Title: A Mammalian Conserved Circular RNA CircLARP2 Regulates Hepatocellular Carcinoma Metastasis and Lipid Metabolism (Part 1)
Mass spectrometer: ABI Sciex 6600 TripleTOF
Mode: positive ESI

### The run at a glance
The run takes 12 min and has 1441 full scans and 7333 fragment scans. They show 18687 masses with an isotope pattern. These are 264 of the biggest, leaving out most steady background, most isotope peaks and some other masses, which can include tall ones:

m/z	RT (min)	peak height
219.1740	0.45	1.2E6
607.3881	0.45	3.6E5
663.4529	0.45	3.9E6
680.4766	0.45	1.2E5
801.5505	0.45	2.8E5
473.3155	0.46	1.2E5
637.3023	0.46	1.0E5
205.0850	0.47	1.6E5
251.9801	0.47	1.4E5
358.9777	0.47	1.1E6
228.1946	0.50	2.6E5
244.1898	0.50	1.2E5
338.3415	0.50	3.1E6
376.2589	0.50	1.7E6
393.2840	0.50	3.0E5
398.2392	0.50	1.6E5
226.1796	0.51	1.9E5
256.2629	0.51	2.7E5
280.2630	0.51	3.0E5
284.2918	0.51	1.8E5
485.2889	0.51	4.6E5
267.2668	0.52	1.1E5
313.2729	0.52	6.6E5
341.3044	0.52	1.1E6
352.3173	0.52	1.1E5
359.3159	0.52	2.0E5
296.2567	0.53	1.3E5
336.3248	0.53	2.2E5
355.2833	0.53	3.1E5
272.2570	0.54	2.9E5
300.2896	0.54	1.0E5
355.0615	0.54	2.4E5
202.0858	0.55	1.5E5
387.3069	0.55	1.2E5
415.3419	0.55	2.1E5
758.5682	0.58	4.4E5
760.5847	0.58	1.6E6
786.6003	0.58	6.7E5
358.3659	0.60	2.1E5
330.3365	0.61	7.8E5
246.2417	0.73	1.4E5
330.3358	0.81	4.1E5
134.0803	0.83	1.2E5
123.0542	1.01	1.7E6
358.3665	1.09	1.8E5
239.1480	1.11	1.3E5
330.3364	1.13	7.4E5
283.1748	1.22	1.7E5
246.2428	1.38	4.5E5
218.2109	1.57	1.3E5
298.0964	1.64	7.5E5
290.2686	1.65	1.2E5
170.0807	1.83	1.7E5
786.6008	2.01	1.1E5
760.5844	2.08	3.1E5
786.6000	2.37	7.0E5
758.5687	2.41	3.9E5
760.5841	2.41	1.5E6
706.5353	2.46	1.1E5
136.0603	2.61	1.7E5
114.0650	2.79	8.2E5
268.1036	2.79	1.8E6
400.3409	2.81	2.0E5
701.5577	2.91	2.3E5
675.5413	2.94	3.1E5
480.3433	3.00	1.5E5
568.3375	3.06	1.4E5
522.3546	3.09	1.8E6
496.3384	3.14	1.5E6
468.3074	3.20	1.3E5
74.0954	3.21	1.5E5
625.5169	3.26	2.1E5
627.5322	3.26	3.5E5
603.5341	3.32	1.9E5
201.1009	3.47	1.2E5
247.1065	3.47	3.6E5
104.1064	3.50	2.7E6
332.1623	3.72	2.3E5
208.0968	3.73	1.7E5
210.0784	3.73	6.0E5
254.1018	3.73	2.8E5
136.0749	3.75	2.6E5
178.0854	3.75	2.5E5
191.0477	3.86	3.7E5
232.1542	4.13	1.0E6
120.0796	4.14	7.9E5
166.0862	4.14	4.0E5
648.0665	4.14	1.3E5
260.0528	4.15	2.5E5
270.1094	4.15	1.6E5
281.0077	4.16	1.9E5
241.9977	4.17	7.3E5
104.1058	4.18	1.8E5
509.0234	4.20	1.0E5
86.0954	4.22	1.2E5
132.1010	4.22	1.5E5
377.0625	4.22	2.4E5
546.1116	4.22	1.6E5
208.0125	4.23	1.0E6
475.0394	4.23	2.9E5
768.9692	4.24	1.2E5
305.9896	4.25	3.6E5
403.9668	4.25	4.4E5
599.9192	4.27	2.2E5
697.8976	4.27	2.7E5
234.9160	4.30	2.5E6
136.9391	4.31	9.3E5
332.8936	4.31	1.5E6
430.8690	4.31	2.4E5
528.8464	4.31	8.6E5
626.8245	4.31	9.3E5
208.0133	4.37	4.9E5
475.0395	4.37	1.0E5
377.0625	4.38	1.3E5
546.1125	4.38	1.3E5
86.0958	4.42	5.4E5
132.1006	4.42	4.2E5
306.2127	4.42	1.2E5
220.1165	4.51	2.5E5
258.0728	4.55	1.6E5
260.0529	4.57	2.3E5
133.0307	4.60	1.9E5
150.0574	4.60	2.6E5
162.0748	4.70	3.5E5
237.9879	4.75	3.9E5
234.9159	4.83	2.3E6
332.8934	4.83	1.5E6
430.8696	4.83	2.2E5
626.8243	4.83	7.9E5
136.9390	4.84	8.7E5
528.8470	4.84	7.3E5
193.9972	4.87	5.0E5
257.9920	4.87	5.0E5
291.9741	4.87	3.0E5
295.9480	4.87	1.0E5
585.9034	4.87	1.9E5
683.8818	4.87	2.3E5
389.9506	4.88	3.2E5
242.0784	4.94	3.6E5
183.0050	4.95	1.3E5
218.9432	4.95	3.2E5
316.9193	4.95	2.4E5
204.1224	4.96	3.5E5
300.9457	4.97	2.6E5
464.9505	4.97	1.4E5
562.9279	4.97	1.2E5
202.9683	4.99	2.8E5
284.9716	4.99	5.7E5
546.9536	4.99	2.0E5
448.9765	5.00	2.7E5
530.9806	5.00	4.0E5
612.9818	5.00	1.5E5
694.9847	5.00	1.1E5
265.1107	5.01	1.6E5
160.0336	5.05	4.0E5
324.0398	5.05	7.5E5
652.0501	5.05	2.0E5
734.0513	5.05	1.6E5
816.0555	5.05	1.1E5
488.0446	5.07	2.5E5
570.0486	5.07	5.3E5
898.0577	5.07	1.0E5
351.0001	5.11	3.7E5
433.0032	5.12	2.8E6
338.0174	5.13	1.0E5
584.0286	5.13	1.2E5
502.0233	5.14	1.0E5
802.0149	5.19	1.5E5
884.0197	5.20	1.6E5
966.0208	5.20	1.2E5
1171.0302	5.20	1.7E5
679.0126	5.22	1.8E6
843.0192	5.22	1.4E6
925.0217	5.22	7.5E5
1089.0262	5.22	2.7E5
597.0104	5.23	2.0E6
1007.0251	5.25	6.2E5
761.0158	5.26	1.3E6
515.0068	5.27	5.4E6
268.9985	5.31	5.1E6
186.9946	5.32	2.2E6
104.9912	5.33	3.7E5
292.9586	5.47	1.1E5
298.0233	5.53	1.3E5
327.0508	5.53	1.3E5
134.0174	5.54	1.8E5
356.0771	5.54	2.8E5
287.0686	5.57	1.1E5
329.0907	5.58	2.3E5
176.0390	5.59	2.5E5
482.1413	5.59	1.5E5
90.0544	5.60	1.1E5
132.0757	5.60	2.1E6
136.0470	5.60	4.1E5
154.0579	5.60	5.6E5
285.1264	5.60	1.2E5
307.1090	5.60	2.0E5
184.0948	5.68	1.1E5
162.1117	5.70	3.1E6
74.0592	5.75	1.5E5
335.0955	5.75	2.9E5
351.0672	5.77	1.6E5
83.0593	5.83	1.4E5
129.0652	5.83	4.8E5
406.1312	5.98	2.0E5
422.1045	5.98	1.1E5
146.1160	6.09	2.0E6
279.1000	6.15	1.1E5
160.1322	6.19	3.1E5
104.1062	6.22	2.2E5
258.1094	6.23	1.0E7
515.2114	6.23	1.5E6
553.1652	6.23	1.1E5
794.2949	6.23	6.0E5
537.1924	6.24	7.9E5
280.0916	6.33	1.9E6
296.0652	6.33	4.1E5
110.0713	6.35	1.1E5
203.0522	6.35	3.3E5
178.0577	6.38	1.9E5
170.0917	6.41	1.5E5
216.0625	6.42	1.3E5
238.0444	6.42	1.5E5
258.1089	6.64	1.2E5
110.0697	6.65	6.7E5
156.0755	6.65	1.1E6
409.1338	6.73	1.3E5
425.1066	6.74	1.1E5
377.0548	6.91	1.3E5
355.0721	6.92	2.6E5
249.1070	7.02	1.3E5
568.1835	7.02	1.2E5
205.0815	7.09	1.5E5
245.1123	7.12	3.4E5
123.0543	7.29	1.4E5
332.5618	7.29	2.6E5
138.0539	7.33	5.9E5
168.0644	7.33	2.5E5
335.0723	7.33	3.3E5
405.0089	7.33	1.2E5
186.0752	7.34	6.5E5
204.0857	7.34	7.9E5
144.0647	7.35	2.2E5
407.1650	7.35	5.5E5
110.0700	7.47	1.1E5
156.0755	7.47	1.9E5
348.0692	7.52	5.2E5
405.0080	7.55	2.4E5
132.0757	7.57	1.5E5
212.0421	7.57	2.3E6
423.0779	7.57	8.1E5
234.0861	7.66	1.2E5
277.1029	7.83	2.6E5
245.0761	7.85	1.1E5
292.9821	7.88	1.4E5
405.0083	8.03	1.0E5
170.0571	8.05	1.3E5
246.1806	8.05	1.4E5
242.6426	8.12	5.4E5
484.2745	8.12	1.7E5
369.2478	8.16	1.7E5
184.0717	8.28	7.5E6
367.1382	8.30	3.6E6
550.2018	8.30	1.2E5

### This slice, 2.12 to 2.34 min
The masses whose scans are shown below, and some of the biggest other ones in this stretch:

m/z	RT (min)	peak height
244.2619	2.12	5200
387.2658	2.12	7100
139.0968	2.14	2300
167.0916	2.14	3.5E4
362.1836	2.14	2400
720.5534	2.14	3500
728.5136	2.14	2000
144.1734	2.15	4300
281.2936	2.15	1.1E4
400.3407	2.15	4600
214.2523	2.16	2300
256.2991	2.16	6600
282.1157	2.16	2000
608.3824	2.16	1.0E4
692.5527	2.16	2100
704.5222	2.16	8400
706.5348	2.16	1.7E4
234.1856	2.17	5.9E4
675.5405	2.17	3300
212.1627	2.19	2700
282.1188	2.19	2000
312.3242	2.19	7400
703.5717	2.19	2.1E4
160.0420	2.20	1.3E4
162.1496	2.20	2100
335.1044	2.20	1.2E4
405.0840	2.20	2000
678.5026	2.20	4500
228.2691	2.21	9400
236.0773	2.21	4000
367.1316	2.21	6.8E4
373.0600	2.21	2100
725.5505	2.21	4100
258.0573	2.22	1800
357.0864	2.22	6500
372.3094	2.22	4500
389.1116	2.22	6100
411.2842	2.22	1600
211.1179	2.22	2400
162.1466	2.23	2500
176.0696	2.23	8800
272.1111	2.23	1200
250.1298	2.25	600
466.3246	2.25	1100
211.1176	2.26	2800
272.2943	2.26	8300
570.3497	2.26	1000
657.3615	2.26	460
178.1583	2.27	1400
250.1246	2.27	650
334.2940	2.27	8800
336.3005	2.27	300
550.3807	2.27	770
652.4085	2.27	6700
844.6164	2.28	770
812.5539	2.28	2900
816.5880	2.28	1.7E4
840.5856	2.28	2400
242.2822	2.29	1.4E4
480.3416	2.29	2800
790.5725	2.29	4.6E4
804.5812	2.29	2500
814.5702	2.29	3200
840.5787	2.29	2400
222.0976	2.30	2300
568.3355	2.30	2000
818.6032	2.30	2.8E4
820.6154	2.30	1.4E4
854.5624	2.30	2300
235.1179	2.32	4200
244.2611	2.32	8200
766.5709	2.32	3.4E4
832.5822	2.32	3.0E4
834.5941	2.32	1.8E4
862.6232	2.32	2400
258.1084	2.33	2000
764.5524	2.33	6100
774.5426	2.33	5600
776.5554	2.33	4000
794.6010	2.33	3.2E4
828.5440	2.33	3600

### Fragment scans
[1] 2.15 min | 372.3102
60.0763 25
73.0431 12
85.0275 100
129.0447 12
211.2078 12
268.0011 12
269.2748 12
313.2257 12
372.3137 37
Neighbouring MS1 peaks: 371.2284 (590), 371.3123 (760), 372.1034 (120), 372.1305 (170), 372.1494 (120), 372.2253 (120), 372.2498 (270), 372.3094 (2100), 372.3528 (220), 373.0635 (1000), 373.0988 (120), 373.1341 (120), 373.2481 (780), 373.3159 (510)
Ion formula C21H42NO4+; adduct and structure open. Likely class: Fatty Acyls.
Fragment ions:
85.0275 C4H5O2+
372.3137 C21H42NO4+ (precursor)

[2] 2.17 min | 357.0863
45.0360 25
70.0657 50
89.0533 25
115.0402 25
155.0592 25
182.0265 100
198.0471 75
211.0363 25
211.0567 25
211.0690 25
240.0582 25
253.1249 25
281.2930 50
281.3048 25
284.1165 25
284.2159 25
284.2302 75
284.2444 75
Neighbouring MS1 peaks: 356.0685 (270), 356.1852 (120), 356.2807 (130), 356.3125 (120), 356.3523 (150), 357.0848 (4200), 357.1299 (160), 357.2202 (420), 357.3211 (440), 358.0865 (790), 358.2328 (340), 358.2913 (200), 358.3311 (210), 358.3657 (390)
Likely Penicillin G, CC1(C)SC2C(NC(=O)Cc3ccccc3)C(=O)N2C1C(=O)O or a close isomer (C16H18N2O4S, [M+Na]+). Likely class: Peptidomimetics. A better scan would help confirm this.
Fragment ions:
70.0657 C4H8N+
115.0402 C5H7O3+
182.0265 C8H8NO2S+
211.0363 C11H8NaO3+
211.0690 C7H12N2NaO4+

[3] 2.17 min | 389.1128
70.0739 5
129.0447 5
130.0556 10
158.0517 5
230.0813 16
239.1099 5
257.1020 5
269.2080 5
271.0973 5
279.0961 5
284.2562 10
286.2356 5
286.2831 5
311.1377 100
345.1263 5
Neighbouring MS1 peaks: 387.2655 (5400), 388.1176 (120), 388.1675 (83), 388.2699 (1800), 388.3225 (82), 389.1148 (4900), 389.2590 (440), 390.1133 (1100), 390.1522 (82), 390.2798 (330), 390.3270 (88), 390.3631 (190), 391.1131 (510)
Tentatively COC(=O)C(NC(=O)Cc1ccccc1)C1NC(C(=O)O)C(C)(C)S1 (C17H22N2O5S, [M+Na]+). Likely class: Carboxylic acids and derivatives.
Structure candidates for C17H22N2O5S [M+Na]+, most likely first:
COC(=O)C(NC(=O)Cc1ccccc1)C1NC(C(=O)O)C(C)(C)S1: 66%
something else: 34%
Fragment ions:
239.1099 C13H19O2S+
311.1377 C16H20N2NaO3+
345.1263 C16H22N2NaO3S+

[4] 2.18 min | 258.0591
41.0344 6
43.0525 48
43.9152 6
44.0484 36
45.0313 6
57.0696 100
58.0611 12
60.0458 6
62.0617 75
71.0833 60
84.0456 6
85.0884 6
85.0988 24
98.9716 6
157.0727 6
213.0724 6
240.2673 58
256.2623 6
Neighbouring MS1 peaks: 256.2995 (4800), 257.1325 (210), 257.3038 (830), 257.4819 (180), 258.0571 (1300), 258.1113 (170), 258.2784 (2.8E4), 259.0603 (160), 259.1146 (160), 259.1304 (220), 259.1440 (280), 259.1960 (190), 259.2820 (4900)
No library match. No formula scored well. By mass alone: 84.0456 C4H6NO+, 57.0696 C4H9+, 44.0484 C2H6N+. The spectrum may be mixed.

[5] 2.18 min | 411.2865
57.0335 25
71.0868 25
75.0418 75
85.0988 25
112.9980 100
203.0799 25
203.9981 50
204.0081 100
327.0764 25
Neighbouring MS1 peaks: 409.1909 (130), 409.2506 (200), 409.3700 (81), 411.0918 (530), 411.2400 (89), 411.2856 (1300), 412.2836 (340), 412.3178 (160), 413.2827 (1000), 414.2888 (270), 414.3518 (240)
Best ion formula, uncertain: C20H44O6P+. A better scan would help confirm this. Some main peaks are unassigned, so the spectrum may be mixed.

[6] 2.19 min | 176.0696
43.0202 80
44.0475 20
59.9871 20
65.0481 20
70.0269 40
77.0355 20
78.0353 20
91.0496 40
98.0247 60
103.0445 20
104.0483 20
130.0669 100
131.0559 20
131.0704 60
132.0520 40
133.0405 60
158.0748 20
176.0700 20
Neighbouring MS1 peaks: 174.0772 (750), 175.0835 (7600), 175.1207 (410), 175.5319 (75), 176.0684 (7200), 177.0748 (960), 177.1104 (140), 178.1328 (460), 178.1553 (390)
Best ion formula, uncertain: C10H10NO2+. A better scan would help confirm this. Some main peaks are unassigned, so the spectrum may be mixed.

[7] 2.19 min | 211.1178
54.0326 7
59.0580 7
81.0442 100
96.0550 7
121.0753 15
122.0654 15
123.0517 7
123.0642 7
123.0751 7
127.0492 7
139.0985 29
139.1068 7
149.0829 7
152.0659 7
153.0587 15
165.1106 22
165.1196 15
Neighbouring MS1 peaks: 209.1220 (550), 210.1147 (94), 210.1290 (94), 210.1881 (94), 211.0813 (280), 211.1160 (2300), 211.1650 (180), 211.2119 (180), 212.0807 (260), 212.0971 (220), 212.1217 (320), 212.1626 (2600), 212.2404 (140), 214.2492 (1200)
C9H15N4O2+; most likely C9H14N4O2 as [M+H]+. No structure assigned. Likely class: Diazines. A better scan would help confirm this.
Structure candidates for C9H14N4O2 [M+H]+, most likely first:
Cc1ncc(CNC(=O)C(C)O)c(N)n1 (in silico): 17%
something else: 83%
Fragment ions:
54.0326 C3H4N+
81.0442 C4H5N2+
96.0550 C4H6N3+
121.0753 C7H9N2+
127.0492 C5H7N2O2+
139.0985 C6H11N4+
149.0829 C7H9N4+

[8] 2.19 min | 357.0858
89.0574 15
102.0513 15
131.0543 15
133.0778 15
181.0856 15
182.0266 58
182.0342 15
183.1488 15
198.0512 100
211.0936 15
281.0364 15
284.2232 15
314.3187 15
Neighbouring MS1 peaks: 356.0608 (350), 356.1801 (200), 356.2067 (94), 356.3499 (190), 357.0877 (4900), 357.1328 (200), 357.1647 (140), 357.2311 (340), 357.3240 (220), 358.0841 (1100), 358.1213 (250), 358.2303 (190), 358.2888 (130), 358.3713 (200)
Likely Penicillin G, CC1(C)SC2C(NC(=O)Cc3ccccc3)C(=O)N2C1C(=O)O or a close isomer (C16H18N2O4S, [M+Na]+). Likely class: Peptidomimetics. A better scan would help confirm this.
Fragment ions:
181.0856 C10H13O3+
182.0266 C8H8NO2S+
198.0512 C10H9NNaO2+

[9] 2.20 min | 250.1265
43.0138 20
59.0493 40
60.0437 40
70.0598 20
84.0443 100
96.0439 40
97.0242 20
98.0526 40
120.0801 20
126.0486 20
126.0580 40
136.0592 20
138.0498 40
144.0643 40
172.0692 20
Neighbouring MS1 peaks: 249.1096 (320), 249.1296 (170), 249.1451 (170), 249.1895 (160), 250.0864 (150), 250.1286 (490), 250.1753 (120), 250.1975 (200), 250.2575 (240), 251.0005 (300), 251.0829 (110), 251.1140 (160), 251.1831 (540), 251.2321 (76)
Best ion formula, uncertain: C10H20NO6+. A better scan would help confirm this. The spectrum may be mixed.
Structure candidates for C10H19NO6 [M+H]+, most likely first:
CCOC1OC(CO)C(O)C(O)C1NC(C)=O: 14%
COC1OC(CO)C(O)C(OC)C1NC(C)=O: 7%
COCC1OC(O)C(NC(C)=O)C(OC)C1O: 6%
COCC1OC(O)C(NC(C)=O)C(O)C1OC: 3%
something else: 70%
Fragment ions:
59.0493 C3H7O+
60.0437 C2H6NO+
84.0443 C4H6NO+
96.0439 C5H6NO+
120.0801 C8H10N+
136.0592 C4H10NO4+
144.0643 C6H10NO3+

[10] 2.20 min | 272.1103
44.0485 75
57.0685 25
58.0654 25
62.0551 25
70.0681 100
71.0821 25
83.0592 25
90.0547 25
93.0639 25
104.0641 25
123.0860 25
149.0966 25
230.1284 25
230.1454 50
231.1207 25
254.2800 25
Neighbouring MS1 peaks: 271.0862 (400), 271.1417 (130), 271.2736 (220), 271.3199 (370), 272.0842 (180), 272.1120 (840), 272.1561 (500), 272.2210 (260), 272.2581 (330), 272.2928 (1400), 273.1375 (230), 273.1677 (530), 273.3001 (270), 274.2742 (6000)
Best ion formula, uncertain: C10H19NNaO6+. This ion alone may not settle the call. The spectrum may be mixed.

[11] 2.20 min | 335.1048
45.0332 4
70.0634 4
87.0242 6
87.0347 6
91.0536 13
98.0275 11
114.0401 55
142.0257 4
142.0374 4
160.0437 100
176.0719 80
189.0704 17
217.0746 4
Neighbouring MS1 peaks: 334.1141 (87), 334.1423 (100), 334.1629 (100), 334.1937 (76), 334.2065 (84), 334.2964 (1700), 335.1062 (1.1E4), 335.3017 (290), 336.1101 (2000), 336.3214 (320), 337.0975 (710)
Comes out with scan 2, and together they fit one molecule, C16H18N2O4S, as [M+Na]+ there and [M+H]+ here. Penicillin G, C16H18N2O4S, [M+H]+, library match (level 2). SMILES CC1(C)SC2C(N=C(O)Cc3ccccc3)C(=O)N2C1C(=O)O No standard was run, so an isomer is possible.
Fragment ions:
91.0536 C7H7+ benzyl/tropylium
160.0437 C6H10NO2S+
176.0719 C10H10NO2+

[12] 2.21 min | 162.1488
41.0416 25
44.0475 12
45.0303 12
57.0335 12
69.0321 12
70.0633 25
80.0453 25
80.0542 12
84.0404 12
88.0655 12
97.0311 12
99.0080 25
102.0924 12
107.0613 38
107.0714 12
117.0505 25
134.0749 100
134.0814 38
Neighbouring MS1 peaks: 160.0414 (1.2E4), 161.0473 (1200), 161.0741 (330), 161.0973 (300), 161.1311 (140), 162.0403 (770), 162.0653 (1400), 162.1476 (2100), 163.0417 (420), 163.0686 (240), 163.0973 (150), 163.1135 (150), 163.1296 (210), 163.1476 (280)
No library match. No formula scored well. By mass alone: 102.0924 C5H12NO+. The spectrum may be mixed.

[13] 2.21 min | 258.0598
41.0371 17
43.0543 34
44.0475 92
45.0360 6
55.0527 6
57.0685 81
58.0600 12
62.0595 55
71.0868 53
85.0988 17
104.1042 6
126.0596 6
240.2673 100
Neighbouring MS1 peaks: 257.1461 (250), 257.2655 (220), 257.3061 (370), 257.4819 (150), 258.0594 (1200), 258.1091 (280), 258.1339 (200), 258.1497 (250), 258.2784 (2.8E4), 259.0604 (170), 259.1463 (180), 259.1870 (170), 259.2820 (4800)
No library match. No formula scored well. By mass alone: 62.0595 C2H8NO+, 57.0685 C4H9+, 43.0543 C3H7+, 41.0371 C3H5+. The spectrum may be mixed.

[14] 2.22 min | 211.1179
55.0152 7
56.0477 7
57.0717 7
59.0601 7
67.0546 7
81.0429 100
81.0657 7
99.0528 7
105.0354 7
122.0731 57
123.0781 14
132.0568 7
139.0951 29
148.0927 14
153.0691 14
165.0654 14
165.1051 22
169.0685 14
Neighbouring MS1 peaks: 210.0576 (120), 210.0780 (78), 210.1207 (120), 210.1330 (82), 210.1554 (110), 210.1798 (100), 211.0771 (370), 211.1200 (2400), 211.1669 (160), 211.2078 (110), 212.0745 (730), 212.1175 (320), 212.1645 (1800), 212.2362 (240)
Ion formula C9H15N4O2+; adduct and structure open. A better scan would help confirm this. Some main peaks are unassigned, so the spectrum may be mixed.

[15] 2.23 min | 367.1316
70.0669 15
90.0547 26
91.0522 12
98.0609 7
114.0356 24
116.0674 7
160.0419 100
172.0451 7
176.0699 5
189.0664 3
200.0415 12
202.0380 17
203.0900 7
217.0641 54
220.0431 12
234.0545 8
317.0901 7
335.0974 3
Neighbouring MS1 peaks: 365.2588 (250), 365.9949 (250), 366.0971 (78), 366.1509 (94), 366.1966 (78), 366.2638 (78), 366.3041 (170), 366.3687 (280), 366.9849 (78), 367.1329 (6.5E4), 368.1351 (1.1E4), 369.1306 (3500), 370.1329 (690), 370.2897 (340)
Elutes with scan 3, and together they fit one molecule, C17H22N2O5S, as [M+Na]+ there and [M+H]+ here. Tentatively COC(=O)C(NC(=O)Cc1ccccc1)C1NC(C(=O)O)C(C)(C)S1 or a related isomer (C17H22N2O5S, [M+H]+).
Structure candidates for C17H22N2O5S [M+H]+, most likely first:
COC(=O)C(NC(=O)Cc1ccccc1)C1NC(C(=O)O)C(C)(C)S1: 29%
something else: 71%
Fragment ions:
90.0547 C3H8NO2+
98.0609 C5H8NO+
160.0419 C6H10NO2S+
176.0699 C10H10NO2+
220.0431 C11H10NO2S+
234.0545 C15H8NO2+

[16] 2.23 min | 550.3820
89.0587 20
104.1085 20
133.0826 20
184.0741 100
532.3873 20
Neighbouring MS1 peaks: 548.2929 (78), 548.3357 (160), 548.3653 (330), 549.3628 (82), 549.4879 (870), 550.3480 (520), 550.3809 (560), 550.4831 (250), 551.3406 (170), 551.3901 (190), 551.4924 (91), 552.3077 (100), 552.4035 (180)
Probably LPC 20:1, C28H56NO7P, as [M+H]+. A better scan would help confirm this. The spectrum may be mixed.

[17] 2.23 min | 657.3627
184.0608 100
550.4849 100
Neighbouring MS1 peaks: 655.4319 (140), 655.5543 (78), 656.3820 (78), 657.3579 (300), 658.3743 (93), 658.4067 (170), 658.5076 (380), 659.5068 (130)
Best ion formula, uncertain: C28H58NaO15+. This ion alone may not settle the call.

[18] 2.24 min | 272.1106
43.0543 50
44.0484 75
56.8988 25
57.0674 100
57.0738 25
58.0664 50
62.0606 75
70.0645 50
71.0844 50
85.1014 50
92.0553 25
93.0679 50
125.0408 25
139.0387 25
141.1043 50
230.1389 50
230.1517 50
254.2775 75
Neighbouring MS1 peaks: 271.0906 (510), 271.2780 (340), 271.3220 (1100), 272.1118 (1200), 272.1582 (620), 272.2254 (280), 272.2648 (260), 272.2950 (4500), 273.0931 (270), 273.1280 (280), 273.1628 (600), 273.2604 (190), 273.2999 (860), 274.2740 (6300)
Best ion formula, uncertain: C10H19NNaO6+. This ion alone may not settle the call. The spectrum may be mixed.
Fragment ions:
43.0543 C3H7+
44.0484 C2H6N+
58.0664 C3H8N+
62.0606 C2H8NO+
70.0645 C4H8N+
71.0844 C5H11+
85.1014 C6H13+
139.0387 C7H7O3+

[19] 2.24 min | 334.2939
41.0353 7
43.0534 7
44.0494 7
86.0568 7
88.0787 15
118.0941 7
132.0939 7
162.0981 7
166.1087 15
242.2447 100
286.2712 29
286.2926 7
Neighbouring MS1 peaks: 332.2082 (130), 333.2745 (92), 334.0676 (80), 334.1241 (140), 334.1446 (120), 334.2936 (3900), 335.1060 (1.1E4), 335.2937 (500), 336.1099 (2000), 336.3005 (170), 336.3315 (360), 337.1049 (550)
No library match. No formula scored well. By mass alone: 44.0494 C2H6N+, 43.0534 C3H7+.

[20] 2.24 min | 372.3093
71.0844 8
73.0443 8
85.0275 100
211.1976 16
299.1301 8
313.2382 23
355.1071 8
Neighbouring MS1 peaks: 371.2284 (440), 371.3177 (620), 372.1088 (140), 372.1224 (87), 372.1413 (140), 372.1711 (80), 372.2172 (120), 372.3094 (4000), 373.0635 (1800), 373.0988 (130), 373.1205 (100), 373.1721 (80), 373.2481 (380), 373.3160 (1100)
Best ion formula, uncertain: C21H42NO4+. Likely class: Fatty Acyls.
Fragment ions:
71.0844 C5H11+
85.0275 C4H5O2+
313.2382 C18H33O4+

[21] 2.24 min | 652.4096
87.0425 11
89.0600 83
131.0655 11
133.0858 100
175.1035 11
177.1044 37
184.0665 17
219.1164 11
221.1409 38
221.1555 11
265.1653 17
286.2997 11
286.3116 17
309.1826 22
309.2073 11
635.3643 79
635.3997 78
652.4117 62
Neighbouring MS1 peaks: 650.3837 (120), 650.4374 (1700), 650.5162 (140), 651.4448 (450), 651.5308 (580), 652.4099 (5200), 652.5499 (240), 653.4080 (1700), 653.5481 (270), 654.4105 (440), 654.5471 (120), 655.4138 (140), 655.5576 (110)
Best ion formula, uncertain: C28H62NO15+. Likely class: Organooxygen compounds.
Fragment ions:
87.0425 C4H7O2+
89.0600 C4H9O2+
133.0858 C6H13O3+
219.1164 C17H15+
265.1653 C12H25O6+
286.3116 C18H40NO+
309.1826 C21H25O2+
309.2073 C18H29O4+
652.4117 C28H62NO15+ (precursor)

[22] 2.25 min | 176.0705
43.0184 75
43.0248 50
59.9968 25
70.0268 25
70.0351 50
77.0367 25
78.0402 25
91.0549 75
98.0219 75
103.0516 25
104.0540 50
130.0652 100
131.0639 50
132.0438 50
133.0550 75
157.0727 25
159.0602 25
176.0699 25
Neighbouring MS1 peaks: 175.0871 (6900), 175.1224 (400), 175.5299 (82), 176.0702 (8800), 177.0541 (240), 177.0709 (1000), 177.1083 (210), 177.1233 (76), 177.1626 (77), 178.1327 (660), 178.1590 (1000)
Best ion formula, uncertain: C10H10NO2+. Possibly formed in the source. Some main peaks are unassigned, so the spectrum may be mixed.

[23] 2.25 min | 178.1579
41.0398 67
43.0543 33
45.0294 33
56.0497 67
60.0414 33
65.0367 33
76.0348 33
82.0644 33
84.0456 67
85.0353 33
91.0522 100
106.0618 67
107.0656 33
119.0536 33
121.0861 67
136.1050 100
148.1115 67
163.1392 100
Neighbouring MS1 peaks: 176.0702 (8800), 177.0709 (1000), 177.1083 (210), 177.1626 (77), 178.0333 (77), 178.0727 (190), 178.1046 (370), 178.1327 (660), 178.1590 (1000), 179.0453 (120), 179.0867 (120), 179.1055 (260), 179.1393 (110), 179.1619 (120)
Ion formula C12H20N+; adduct and structure open. A better scan would help confirm this. The spectrum may be mixed.

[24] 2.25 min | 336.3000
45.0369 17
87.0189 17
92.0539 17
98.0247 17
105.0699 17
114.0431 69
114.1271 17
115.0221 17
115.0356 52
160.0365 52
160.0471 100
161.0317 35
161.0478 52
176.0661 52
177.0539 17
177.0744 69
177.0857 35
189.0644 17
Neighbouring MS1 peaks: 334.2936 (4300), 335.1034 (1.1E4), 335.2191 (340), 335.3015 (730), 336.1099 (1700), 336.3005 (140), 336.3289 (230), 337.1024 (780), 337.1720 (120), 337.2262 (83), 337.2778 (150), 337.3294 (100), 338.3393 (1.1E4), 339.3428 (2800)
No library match. No formula scored well. By mass alone: 114.1271 C7H16N+, 105.0699 C8H9+, 98.0247 C4H4NO2+. The spectrum may be mixed.

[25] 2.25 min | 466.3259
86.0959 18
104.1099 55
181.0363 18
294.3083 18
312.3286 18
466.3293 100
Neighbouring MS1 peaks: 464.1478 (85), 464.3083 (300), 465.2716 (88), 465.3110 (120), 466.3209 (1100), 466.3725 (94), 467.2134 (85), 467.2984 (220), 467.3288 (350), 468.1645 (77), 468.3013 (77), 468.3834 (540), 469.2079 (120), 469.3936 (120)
Best ion formula, uncertain: C23H49NO6P+. A better scan would help confirm this.

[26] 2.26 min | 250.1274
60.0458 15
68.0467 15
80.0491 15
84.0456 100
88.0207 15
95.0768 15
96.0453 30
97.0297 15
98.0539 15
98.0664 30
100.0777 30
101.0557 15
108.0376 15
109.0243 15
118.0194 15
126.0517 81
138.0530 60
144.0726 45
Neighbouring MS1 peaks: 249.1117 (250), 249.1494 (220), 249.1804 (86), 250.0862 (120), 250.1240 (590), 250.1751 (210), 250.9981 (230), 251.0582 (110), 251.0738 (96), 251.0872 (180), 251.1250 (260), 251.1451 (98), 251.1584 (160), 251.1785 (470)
Best ion formula, uncertain: C10H20NO6+.

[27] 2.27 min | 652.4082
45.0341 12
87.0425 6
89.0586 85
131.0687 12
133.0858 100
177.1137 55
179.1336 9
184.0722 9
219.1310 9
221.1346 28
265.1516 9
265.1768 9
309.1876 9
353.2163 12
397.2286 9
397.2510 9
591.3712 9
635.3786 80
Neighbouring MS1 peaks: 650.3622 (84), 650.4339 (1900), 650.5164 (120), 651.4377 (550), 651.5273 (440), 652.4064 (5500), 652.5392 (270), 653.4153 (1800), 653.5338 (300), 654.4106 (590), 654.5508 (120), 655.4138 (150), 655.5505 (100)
Ion formula C28H62NO15+; adduct and structure open.
Fragment ions:
45.0341 C2H5O+
87.0425 C4H7O2+
89.0586 C4H9O2+
131.0687 C6H11O3+
133.0858 C6H13O3+
309.1876 C14H29O7+
353.2163 C16H33O8+
635.3786 C28H59O15+

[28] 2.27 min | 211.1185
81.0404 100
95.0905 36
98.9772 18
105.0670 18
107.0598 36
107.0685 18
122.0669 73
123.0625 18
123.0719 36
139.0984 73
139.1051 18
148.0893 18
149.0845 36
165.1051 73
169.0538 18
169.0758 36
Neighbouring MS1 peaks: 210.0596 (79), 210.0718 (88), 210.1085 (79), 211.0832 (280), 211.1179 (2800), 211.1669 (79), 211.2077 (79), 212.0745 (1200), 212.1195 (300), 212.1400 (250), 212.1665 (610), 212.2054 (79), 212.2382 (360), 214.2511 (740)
Ion formula C9H15N4O2+; adduct and structure open. A better scan would help confirm this. Some main peaks are unassigned, so the spectrum may be mixed.

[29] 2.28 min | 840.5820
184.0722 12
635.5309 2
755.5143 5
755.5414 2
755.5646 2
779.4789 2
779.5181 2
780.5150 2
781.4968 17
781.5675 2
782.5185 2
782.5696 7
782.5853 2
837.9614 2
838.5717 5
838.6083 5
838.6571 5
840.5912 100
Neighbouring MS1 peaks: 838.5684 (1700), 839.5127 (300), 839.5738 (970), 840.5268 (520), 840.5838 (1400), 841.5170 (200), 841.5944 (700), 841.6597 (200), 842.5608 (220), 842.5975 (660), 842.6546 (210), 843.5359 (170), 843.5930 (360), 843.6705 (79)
Best ion formula, uncertain: C48H84NNaO7P+. This ion alone may not settle the call.

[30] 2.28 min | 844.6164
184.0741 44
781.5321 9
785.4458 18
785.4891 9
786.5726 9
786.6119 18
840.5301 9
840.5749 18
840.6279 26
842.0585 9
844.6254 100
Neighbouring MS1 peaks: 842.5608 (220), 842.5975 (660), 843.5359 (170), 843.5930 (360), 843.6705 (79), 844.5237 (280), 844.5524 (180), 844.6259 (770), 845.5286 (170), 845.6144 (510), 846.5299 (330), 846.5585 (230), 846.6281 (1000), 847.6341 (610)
Level 3: PC O-42:8 | C50H86NO7P | [M+H]+.
Fragment ions:
786.5726 C47H81NO6P+
786.6119 C48H85NO5P+
844.6254 C50H87NO7P+ (precursor)

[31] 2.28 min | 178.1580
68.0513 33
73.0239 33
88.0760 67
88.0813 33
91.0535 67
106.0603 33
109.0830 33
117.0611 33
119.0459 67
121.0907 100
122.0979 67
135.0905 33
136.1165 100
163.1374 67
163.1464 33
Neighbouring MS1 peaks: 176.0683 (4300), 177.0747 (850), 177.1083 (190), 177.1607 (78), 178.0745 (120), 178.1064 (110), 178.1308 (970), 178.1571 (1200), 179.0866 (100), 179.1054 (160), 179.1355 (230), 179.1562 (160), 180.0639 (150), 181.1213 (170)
Ion formula C12H20N+; adduct and structure open. A better scan would help confirm this. Some main peaks are unassigned, so the spectrum may be mixed. The spectrum may be mixed.

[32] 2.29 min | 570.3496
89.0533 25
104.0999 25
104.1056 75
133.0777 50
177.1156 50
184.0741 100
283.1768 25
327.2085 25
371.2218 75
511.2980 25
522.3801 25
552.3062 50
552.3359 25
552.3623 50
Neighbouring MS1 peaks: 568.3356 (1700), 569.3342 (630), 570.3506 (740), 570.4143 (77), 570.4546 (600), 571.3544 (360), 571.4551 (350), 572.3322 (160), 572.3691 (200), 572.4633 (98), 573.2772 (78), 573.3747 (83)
Tentatively the lipid LPC 22:6 (C30H50NO7P, [M+H]+). The selected precursor is its M+2 isotope peak. The spectrum may be mixed.

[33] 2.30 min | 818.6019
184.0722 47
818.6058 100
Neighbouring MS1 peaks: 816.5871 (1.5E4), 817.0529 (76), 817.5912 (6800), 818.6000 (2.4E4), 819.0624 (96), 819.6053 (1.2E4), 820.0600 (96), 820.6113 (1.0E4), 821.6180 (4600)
ether phosphatidylcholine; PC O-40:7; C48H84NO7P; [M+H]+. Sum composition; the individual chains are not resolved.
Fragment ions:
184.0722 C5H15NO4P+
818.6058 C48H85NO7P+ (precursor)

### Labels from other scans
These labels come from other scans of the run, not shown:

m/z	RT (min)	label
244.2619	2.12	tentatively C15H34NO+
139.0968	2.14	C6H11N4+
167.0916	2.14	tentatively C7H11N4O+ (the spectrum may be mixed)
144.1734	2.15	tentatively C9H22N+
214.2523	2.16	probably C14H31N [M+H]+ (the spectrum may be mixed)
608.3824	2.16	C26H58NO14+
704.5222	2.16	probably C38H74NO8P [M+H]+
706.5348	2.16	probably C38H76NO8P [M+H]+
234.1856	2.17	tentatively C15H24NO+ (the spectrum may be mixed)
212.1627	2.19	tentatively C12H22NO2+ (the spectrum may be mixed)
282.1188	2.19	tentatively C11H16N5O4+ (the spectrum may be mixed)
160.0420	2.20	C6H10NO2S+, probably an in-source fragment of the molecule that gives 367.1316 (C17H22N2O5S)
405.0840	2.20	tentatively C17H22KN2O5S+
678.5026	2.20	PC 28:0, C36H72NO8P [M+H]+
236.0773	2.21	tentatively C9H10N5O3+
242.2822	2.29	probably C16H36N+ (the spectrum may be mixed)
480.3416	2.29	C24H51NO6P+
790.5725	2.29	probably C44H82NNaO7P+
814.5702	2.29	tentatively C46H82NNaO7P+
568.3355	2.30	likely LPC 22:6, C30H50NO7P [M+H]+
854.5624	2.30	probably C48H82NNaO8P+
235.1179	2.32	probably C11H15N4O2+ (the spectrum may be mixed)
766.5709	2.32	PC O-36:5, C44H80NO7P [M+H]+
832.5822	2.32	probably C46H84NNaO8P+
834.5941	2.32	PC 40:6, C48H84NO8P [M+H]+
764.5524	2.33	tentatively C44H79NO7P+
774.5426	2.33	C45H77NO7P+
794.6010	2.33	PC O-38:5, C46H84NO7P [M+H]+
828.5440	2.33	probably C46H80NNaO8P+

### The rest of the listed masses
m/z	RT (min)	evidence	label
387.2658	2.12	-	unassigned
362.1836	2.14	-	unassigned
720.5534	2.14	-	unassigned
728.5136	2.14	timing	probably [M+Na]+ of the molecule that gives 706.5348 (C38H76NO8P)
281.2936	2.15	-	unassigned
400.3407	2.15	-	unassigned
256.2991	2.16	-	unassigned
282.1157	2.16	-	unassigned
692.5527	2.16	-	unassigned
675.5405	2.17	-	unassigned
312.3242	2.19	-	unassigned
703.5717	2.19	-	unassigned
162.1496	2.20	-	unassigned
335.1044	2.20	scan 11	putatively Penicillin G, C16H18N2O4S [M+H]+
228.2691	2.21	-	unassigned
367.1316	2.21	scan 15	tentatively COC(=O)C(NC(=O)Cc1ccccc1)C1NC(C(=O)O)C(C)(C)S1 or an isomer, C17H22N2O5S [M+H]+
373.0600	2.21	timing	probably [M+K]+ of the molecule that gives 335.1044 (putatively Penicillin G)
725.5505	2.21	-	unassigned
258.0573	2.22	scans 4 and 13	unassigned
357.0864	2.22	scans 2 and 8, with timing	probably [M+Na]+ of the molecule that gives 335.1044 (putatively Penicillin G)
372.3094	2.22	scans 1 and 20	C21H42NO4+
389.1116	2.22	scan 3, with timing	probably [M+Na]+ of the molecule that gives 367.1316 (C17H22N2O5S)
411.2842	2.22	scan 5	tentatively C20H44O6P+ (the spectrum may be mixed)
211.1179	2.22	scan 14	probably C9H15N4O2+ (the spectrum may be mixed)
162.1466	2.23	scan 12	unassigned
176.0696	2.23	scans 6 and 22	tentatively C10H10NO2+ (the spectrum may be mixed)
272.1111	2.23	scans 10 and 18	tentatively C10H19NNaO6+ (the spectrum may be mixed)
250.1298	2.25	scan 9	tentatively C10H20NO6+ (the spectrum may be mixed)
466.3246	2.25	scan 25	tentatively C23H49NO6P+
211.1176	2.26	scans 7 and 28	probably C9H14N4O2 [M+H]+
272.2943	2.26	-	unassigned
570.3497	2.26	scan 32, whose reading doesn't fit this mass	unassigned
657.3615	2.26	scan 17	tentatively C28H58NaO15+
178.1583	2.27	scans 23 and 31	probably C12H20N+ (the spectrum may be mixed)
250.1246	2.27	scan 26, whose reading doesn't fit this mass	unassigned
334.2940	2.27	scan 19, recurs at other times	unassigned (perhaps background, or a peak's tail)
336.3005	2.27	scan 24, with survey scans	probably an isotope peak of 334.2940
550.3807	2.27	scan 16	likely LPC 20:1, C28H56NO7P [M+H]+ (the spectrum may be mixed)
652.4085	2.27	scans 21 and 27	tentatively C28H62NO15+
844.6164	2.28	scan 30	PC O-42:8, C50H86NO7P [M+H]+
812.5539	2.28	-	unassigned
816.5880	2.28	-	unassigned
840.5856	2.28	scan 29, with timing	probably [M+Na]+ of the molecule that gives 818.6032 (PC O-40:7)
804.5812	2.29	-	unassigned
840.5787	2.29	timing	probably [M+Na]+ of the molecule that gives 818.6032 (PC O-40:7)
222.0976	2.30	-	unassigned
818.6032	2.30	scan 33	PC O-40:7, C48H84NO7P [M+H]+
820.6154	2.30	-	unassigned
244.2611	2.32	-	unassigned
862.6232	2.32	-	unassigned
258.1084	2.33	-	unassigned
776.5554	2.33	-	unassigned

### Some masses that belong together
- At 2.16 min, 2 masses probably come from one molecule, C38H76NO8P: 706.5348 [M+H]+ and 728.5136 [M+Na]+.
- At 2.20 min, 3 masses probably come from one molecule, putatively Penicillin G (C16H18N2O4S): 335.1044 [M+H]+, 357.0864 [M+Na]+ and 373.0600 [M+K]+.
- At 2.21 min, 3 masses probably come from one molecule, tentatively COC(=O)C(NC(=O)Cc1ccccc1)C1NC(C(=O)O)C(C)(C)S1 or an isomer (C17H22N2O5S): 367.1316 [M+H]+, 389.1116 [M+Na]+ and 160.0420 fragment.
- At 2.30 min, 3 masses probably come from one molecule, PC O-40:7 (C48H84NO7P): 818.6032 [M+H]+, 840.5787 [M+Na]+ and 840.5856 [M+Na]+.